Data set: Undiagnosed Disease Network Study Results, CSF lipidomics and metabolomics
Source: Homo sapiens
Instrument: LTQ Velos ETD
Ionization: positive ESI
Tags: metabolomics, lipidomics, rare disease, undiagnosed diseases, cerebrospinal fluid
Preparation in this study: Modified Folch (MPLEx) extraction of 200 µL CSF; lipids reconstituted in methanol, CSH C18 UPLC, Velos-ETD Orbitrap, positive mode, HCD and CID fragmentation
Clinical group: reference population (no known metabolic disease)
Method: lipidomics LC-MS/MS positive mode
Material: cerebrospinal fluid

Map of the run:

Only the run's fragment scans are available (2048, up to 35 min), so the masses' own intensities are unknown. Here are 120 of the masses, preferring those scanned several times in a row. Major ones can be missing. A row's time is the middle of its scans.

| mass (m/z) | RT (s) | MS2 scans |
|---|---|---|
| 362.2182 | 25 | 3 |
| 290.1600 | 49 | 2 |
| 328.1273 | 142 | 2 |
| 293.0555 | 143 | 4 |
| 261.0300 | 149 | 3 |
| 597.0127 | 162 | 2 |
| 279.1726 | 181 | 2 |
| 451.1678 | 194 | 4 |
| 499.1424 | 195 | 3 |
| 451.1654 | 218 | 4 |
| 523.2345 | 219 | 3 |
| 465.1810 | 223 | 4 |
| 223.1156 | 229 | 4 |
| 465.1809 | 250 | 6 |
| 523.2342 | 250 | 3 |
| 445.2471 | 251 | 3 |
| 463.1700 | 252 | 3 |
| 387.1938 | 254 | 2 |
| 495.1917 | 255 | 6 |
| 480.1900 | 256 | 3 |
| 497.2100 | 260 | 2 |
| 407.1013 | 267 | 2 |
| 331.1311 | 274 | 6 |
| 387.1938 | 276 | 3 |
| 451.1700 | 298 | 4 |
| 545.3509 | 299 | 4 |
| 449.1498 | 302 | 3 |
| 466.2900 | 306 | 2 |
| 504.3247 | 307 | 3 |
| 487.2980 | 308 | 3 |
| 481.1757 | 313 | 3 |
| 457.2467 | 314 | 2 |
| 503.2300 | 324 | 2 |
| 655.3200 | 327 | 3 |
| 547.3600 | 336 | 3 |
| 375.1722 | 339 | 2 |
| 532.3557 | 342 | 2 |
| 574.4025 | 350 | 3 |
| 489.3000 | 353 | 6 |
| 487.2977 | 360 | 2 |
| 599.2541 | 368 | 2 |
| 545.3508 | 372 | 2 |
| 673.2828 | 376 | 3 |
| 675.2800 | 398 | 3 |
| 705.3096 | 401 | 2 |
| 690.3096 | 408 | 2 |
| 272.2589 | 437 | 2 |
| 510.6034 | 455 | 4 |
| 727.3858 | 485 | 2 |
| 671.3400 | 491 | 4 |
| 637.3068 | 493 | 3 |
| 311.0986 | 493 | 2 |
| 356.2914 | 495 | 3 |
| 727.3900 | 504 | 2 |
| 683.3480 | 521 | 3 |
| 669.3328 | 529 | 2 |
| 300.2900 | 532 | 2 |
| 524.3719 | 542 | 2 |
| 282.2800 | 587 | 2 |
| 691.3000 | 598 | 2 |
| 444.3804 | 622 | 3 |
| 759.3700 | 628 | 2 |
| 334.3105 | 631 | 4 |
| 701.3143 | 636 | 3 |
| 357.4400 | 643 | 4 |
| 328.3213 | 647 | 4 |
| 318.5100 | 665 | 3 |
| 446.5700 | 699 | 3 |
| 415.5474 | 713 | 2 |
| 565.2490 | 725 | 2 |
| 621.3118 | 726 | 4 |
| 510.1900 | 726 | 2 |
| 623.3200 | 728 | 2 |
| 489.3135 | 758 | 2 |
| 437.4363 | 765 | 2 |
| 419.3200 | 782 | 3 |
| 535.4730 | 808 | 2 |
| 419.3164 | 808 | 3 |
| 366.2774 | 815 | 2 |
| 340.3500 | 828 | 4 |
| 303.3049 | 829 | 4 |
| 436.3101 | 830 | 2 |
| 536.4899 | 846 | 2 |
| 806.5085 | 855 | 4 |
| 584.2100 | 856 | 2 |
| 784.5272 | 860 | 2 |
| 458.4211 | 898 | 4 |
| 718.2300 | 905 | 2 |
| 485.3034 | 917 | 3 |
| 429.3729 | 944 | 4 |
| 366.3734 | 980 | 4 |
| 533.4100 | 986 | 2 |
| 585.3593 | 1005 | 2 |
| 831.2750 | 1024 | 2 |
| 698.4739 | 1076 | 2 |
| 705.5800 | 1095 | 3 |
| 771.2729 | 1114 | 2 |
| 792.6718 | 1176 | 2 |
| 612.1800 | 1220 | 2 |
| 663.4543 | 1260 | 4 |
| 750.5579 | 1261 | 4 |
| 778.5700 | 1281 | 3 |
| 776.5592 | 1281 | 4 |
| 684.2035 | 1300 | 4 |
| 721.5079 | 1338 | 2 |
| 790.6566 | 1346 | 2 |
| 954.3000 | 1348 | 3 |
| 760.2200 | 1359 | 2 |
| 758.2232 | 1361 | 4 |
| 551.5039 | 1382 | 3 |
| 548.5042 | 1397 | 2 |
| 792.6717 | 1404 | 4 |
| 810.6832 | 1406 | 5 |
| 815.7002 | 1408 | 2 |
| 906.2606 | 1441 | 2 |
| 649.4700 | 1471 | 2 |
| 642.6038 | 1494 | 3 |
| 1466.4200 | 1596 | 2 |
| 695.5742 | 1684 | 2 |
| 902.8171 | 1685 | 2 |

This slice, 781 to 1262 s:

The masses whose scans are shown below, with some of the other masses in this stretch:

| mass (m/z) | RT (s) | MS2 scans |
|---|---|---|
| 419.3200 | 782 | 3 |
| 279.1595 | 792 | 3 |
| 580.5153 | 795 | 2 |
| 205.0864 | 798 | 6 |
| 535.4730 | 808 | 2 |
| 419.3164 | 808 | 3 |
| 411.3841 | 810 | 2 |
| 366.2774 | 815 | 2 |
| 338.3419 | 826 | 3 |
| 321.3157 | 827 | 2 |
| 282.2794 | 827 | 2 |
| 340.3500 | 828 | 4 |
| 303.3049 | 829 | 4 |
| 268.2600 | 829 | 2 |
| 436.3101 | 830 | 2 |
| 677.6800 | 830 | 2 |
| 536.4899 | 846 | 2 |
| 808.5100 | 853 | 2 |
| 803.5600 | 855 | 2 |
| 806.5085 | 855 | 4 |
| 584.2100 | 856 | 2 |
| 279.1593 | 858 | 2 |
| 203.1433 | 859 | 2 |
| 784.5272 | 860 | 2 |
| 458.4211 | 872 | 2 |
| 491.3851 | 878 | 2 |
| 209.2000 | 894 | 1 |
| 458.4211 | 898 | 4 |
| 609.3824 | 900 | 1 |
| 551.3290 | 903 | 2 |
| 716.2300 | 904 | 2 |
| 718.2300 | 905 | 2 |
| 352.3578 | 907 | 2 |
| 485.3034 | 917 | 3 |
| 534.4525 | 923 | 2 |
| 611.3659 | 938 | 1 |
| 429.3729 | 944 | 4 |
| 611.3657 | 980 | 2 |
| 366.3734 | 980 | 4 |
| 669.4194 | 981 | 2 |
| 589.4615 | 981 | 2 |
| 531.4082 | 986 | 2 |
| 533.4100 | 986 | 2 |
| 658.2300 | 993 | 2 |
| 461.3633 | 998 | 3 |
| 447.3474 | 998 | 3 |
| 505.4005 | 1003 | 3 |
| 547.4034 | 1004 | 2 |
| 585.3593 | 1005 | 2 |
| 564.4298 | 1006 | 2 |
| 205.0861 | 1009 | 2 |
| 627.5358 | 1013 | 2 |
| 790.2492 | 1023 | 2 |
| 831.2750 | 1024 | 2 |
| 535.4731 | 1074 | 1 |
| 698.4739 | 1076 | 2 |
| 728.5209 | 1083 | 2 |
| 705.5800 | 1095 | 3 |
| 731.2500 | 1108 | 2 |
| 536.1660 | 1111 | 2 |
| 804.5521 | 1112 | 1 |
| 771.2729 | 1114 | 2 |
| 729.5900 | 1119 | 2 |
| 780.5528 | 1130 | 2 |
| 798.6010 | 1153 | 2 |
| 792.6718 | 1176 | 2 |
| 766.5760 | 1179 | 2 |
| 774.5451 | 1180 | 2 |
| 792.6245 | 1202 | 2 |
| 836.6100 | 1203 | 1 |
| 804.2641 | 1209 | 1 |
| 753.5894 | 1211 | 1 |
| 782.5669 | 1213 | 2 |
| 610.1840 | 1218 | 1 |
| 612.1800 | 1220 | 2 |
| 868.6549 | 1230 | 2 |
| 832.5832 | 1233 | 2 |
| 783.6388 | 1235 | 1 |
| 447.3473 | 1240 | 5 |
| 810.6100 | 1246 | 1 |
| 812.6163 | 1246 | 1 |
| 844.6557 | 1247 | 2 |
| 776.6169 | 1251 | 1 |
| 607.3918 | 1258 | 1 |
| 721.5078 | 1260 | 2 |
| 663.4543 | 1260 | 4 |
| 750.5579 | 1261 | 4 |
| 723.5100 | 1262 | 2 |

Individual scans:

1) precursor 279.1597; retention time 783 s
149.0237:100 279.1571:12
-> [M+H]+ of C16H22O4; a weak lead is Dibutyl phthalate, CCCCOC(=O)c1ccccc1C(=O)OCCCC or something close to it. Class: Benzene and substituted derivatives.

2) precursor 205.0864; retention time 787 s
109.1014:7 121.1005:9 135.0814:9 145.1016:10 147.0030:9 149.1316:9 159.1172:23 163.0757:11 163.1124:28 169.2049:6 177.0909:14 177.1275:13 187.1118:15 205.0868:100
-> Neutral losses: CO to 177.0909, C2H2O to 163.0757. Best ion formula, uncertain: C12H13O3+. A better scan would help confirm this.

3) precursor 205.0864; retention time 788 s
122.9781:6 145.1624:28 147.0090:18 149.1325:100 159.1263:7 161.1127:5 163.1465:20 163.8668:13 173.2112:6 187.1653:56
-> Best ion formula, uncertain: C12H13O3+. A better scan would help confirm this. Some main peaks are unassigned, so the spectrum may be mixed.

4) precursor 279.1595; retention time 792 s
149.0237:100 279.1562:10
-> [M+H]+ of C16H22O4; a weak lead is Dibutyl phthalate, CCCCOC(=O)c1ccccc1C(=O)OCCCC or something close to it. Class: Benzene and substituted derivatives.

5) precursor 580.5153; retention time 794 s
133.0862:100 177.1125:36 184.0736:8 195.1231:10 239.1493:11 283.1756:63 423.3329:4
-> Ion C32H70NO7+, likely [M+NH4]+ of C32H66O7; structure open. Class: Organooxygen compounds.
Candidates for C32H66O7 [M+NH4]+, with the chance of each: 0.28 CCCCCCCCCCOCCOCCOCCOCCOCCOCCOCCCCCCCCCC; 0.06 CCCCCCCCCCCCCCCCCCCCOCCOCCOCCOCCOCCOCCO (in silico); 0.66 not listed

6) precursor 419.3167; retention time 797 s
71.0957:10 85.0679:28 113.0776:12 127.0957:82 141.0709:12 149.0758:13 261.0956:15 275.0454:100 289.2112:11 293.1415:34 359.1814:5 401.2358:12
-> Best ion formula, uncertain: C26H43O4+. A better scan would help confirm this. Some main peaks are unassigned, so the spectrum may be mixed.

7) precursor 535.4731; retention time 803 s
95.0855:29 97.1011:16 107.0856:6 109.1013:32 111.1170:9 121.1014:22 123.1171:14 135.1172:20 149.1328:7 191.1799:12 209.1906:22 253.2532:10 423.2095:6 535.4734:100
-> Assigned ions: 209.1906 C14H25O+, 121.1014 C9H13+, 109.1013 C8H13+, 95.0855 C7H11+. Composition C34H63O4+; not identified further. Class: Glycerolipids.

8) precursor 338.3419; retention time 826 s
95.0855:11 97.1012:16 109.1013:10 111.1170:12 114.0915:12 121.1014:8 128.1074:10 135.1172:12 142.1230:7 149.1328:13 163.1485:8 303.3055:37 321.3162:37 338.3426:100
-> Peaks explained: 321.3162 C22H41O+, 303.3055 C22H39+, 149.1328 C11H17+, 97.1012 C7H13+. C22H43NO, seen as [M+H]+: FA 22:1 amide. Double-bond position and branching are not determined.

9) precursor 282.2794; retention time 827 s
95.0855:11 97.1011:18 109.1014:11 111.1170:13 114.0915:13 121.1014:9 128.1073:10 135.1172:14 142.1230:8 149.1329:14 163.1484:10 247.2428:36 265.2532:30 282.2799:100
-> Peaks explained: 265.2532 C18H33O+, 247.2428 C18H31+, 149.1329 C11H17+, 135.1172 C10H15+, 111.1170 C8H15+, 97.1011 C7H13+. FA 18:1 amide, C18H35NO, [M+H]+ (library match).

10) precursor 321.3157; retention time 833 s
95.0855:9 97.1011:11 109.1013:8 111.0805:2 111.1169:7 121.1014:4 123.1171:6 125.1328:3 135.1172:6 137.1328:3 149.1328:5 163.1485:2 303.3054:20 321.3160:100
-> Peaks explained: 303.3054 C22H39+, 97.1011 C7H13+, 95.0855 C7H11+. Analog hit: Lactobacillic acid | CCCCCCC1CC1CCCCCCCCCC(=O)O | [M+H-H2O]+ | delta +42.0470 | +C3H6. Ion formula C22H41O+.

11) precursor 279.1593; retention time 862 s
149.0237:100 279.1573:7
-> Ion C16H23O4+, likely [M+H]+ of C16H22O4; structure open.

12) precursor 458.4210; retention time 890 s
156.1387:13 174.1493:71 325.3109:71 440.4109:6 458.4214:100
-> Fragment formulas: 440.4109 C27H54NO3+, 325.3109 C21H41O2+, 174.1493 C9H20NO2+, 156.1387 C9H18NO+. Ion C27H56NO4+, likely [M+H]+ of C27H55NO4; structure open. Class: Fatty Acyls.
Candidates for C27H55NO4 [M+H]+, with the chance of each: 0.10 CCCCCCCCCCCCCCCCCC(=O)OC(C)CN(CC(C)O)CC(C)O (in silico); 0.90 not listed

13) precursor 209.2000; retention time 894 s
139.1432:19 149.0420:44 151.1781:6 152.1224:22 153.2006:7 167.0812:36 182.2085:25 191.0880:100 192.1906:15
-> Likely siloxane background ion. A better scan would help confirm this.

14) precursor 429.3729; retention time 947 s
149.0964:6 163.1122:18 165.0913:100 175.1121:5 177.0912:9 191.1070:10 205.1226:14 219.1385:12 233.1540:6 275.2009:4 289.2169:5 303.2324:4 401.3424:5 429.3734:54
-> Fragments: 219.1385 C14H19O2+, 205.1226 C13H17O2+, 165.0913 C10H13O2+, 163.1122 C11H15O+. Composition C29H49O2+; not identified further. Class: Prenol lipids.

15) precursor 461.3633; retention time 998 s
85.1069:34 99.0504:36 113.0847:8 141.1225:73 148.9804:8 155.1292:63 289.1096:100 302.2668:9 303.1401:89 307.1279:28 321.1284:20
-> Best ion formula, uncertain: C29H49O4+. A better scan would help confirm this. Some main peaks are unassigned, so the spectrum may be mixed.

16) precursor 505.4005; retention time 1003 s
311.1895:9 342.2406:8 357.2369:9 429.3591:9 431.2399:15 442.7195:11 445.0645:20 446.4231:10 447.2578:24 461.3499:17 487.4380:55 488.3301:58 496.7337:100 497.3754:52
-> Best ion formula, uncertain: C30H53N2O4+. A better scan would help confirm this. Some main peaks are unassigned, so the spectrum may be mixed.

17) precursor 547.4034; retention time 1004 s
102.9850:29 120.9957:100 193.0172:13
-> Peaks explained: 120.9957 C3H5O3S+, 102.9850 C3H3O2S+. Best ion formula, uncertain: C30H59O6S+.

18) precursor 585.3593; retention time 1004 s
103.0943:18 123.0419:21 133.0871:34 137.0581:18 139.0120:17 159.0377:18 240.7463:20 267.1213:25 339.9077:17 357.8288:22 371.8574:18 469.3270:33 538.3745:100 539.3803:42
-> Best ion formula, uncertain: C30H58KO6S+. Another ion of the same compound would help confirm this.

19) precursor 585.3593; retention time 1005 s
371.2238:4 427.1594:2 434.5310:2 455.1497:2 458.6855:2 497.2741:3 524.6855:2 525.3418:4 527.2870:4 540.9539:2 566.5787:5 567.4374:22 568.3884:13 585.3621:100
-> Best ion formula, uncertain: C30H58KO6S+. Another ion of the same compound would help confirm this.

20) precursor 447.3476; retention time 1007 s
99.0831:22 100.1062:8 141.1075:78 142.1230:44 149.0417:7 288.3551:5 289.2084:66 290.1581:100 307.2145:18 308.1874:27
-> Best ion formula, uncertain: C28H47O4+. Some main peaks are unassigned, so the spectrum may be mixed.

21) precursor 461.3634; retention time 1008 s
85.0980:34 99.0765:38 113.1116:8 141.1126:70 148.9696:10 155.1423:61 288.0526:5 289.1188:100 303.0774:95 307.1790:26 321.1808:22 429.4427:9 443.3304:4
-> Best ion formula, uncertain: C29H49O4+. A better scan would help confirm this. Some main peaks are unassigned, so the spectrum may be mixed.

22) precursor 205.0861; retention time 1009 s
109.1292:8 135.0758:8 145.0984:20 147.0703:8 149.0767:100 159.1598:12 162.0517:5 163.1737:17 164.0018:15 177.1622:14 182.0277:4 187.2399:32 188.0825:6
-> Best ion formula, uncertain: C12H13O3+. A better scan would help confirm this. Some main peaks are unassigned, so the spectrum may be mixed.

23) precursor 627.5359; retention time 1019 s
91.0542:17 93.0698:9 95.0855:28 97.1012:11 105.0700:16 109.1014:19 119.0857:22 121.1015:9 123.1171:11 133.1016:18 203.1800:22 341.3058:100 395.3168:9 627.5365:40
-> Assigned product ions: 341.3058 C21H41O3+, 95.0855 C7H11+. Best ion formula, uncertain: C41H71O4+.

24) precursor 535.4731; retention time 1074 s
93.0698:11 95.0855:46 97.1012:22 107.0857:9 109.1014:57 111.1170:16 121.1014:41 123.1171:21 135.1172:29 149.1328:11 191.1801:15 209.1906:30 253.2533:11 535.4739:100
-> Composition C34H63O4+; not identified further. Class: Glycerolipids.

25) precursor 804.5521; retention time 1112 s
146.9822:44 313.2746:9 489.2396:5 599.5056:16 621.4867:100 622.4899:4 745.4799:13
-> Peaks explained: 745.4799 C41H71NaO8P+, 599.5056 C39H67O4+, 313.2746 C19H37O3+, 146.9822 C2H5NaO4P+. Ion C44H80NNaO8P+, likely [M+Na]+ of C44H80NO8P; structure open.

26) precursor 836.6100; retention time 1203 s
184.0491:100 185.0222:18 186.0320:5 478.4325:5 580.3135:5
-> Best ion formula, uncertain: C44H86NO13+. A better scan would help confirm this. Some main peaks are unassigned, so the spectrum may be mixed.

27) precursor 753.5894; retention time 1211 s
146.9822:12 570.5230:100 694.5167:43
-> Assigned ions: 694.5167 C38H74NNaO6P+, 570.5230 C36H69NNaO2+, 146.9822 C2H5NaO4P+. Lipid SM 36:1;O2 (C41H83N2O6P, [M+Na]+); chains and positions are not fixed.

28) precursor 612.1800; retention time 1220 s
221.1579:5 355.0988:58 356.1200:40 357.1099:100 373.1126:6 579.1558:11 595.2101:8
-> Likely siloxane background ion. A better scan would help confirm this.

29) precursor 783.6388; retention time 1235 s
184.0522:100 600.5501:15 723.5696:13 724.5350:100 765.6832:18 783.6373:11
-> Probably SM 40:3;O2, C45H87N2O6P, as [M+H]+. A better scan would help confirm this.

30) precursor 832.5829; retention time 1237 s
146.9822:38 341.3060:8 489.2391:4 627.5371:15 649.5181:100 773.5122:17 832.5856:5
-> Neutral losses: C3H9N to 773.5122. Assigned product ions: 773.5122 C43H75NaO8P+, 627.5371 C41H71O4+, 489.2391 C25H39NaO6P+, 341.3060 C21H41O3+, 146.9822 C2H5NaO4P+. A weak lead: PC 38:4, C46H84NO8P, [M+Na]+.

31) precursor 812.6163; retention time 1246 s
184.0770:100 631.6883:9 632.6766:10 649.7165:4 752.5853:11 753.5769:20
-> Ion C46H87NO8P+, likely [M+H]+ of C46H86NO8P; structure open. Class: Glycerophospholipids. A better scan would help confirm this.

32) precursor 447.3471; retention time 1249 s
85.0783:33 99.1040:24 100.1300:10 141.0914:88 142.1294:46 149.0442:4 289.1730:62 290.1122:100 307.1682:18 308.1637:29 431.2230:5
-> Best ion formula, uncertain: C28H47O4+. Some main peaks are unassigned, so the spectrum may be mixed.

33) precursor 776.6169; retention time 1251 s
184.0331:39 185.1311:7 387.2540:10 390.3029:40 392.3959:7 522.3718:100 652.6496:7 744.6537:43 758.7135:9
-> Best ion formula, uncertain: C43H87NO8P+. A better scan would help confirm this.

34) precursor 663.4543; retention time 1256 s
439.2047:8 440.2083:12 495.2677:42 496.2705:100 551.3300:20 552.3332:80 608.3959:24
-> Fragment formulas: 551.3300 C34H48O4P+, 495.2677 C30H40O4P+, 439.2047 C26H32O4P+. Tentatively Tris(2,4-di-tert-butylphenyl)phosphate, CC(C)(C)c1ccc(OP(=O)(Oc2ccc(C(C)(C)C)cc2C(C)(C)C)Oc2ccc(C(C)(C)C)cc2C(C)(C)C)c(C(C)(C)C)c1 (C42H63O4P, [M+H]+).

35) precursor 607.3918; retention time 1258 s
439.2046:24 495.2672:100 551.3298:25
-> Neutral losses: C4H8 to 551.3298. Assigned product ions: 551.3298 C34H48O4P+, 495.2672 C30H40O4P+, 439.2046 C26H32O4P+. Ion C38H56O4P+, likely [M+H]+ of C38H55O4P; structure open.
Candidates for C38H55O4P [M+H]+, with the chance of each: 0.16 CC(C)(C)c1ccc(OP(=O)(Oc2ccc(C(C)(C)C)cc2C(C)(C)C)Oc2ccc(C(C)(C)C)cc2C(C)(C)C)cc1 (in silico); 0.04 (2-tert-butylphenyl) bis(2,4-ditert-butylphenyl) phosphate, CC(C)(C)c1ccc(OP(=O)(Oc2ccccc2C(C)(C)C)Oc2ccc(C(C)(C)C)cc2C(C)(C)C)c(C(C)(C)C)c1; 0.80 not listed

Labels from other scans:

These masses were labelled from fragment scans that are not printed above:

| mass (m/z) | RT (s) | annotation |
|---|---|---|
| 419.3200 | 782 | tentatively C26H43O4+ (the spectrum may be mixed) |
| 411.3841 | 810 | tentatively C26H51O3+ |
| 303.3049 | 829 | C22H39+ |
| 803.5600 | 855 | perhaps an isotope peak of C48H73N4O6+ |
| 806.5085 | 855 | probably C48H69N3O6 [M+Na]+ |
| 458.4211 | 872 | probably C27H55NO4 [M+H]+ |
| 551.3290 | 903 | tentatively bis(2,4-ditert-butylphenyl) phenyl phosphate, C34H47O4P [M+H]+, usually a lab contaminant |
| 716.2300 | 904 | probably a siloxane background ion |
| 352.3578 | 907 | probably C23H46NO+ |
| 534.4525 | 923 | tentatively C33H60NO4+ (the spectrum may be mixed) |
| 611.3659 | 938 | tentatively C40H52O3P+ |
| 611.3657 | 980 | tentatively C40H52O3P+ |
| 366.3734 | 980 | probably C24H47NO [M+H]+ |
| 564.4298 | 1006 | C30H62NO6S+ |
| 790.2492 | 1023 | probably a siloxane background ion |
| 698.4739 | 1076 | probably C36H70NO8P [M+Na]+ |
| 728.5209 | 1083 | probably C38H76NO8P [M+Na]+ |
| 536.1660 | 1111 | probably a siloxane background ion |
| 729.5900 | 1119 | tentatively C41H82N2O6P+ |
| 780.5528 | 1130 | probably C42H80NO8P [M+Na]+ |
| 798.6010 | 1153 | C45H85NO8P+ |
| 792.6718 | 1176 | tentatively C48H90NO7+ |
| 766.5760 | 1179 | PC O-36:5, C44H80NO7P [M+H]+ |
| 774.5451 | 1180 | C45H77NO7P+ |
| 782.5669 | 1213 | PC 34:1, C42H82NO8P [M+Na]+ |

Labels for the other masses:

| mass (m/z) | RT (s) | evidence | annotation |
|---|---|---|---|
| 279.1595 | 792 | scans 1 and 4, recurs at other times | tentatively Dibutyl phthalate or an isomer, C16H22O4 [M+H]+, usually a lab contaminant (perhaps background, or a peak's tail) |
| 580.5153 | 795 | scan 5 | probably C32H66O7 [M+NH4]+ |
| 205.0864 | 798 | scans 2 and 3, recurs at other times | tentatively C12H13O3+ (perhaps background, or a peak's tail) |
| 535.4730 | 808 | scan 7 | C34H63O4+ |
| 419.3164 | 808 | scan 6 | tentatively C26H43O4+ (the spectrum may be mixed) |
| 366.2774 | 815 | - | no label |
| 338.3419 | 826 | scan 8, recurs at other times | putatively FA 22:1 amide, C22H43NO [M+H]+, usually a lab contaminant (perhaps background, or a peak's tail) |
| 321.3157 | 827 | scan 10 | C22H41O+ |
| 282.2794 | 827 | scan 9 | putatively FA 18:1 amide, C18H35NO [M+H]+, usually a lab contaminant |
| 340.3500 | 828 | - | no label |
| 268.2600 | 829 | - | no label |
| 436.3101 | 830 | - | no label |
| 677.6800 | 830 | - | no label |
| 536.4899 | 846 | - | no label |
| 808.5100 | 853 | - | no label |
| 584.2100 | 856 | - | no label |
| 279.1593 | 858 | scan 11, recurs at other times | probably C16H22O4 [M+H]+ (perhaps background, or a peak's tail) |
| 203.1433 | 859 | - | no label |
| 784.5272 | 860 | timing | probably [M+H]+ of the molecule that gives 806.5085 (C48H69N3O6) |
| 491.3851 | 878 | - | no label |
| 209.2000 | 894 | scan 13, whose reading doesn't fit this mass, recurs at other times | no label (perhaps background, or a peak's tail) |
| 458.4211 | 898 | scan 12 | probably C27H55NO4 [M+H]+ |
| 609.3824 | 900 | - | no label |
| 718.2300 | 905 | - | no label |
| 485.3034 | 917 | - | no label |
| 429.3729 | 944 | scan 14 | C29H49O2+ |
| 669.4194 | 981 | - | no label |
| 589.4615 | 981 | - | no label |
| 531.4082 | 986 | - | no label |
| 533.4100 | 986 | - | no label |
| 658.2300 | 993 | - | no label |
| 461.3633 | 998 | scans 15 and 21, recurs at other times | tentatively C29H49O4+ (the spectrum may be mixed) (perhaps background, or a peak's tail) |
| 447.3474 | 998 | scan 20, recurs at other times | tentatively C28H47O4+ (the spectrum may be mixed) (perhaps background, or a peak's tail) |
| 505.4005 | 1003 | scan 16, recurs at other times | tentatively C30H53N2O4+ (the spectrum may be mixed) (perhaps background, or a peak's tail) |
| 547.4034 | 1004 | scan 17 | tentatively C30H59O6S+ |
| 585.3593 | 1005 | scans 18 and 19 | tentatively C30H58KO6S+ |
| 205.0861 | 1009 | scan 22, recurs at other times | tentatively C12H13O3+ (the spectrum may be mixed) (perhaps background, or a peak's tail) |
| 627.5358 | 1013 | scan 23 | tentatively C41H71O4+ |
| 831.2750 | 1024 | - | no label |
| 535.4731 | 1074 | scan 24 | C34H63O4+ |
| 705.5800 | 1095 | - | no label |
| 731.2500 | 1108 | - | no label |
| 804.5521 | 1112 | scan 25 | probably C44H80NO8P [M+Na]+ |
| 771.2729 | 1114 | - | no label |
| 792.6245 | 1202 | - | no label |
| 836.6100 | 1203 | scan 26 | tentatively C44H86NO13+ (the spectrum may be mixed) |
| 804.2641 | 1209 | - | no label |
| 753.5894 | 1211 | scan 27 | SM 36:1;O2, C41H83N2O6P [M+Na]+ |
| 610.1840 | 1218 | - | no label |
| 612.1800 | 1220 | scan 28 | probably a siloxane background ion |
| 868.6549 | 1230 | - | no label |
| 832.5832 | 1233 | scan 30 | tentatively PC 38:4, C46H84NO8P [M+Na]+ |
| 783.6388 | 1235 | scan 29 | likely SM 40:3;O2, C45H87N2O6P [M+H]+ |
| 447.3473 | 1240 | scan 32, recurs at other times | tentatively C28H47O4+ (the spectrum may be mixed) (perhaps background, or a peak's tail) |
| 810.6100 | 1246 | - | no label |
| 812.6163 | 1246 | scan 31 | probably C46H86NO8P [M+H]+ |
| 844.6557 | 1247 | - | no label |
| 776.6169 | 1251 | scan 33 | tentatively C43H87NO8P+ |
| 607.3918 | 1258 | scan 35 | probably C38H55O4P [M+H]+ |
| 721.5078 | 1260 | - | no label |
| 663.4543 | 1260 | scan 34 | tentatively Tris(2,4-di-tert-butylphenyl)phosphate, C42H63O4P [M+H]+, usually a lab contaminant |
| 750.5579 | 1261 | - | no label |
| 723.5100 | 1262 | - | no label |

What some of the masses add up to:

- At 855 s, 2 masses probably come from one molecule, C48H69N3O6: 806.5085 [M+Na]+ and 784.5272 [M+H]+.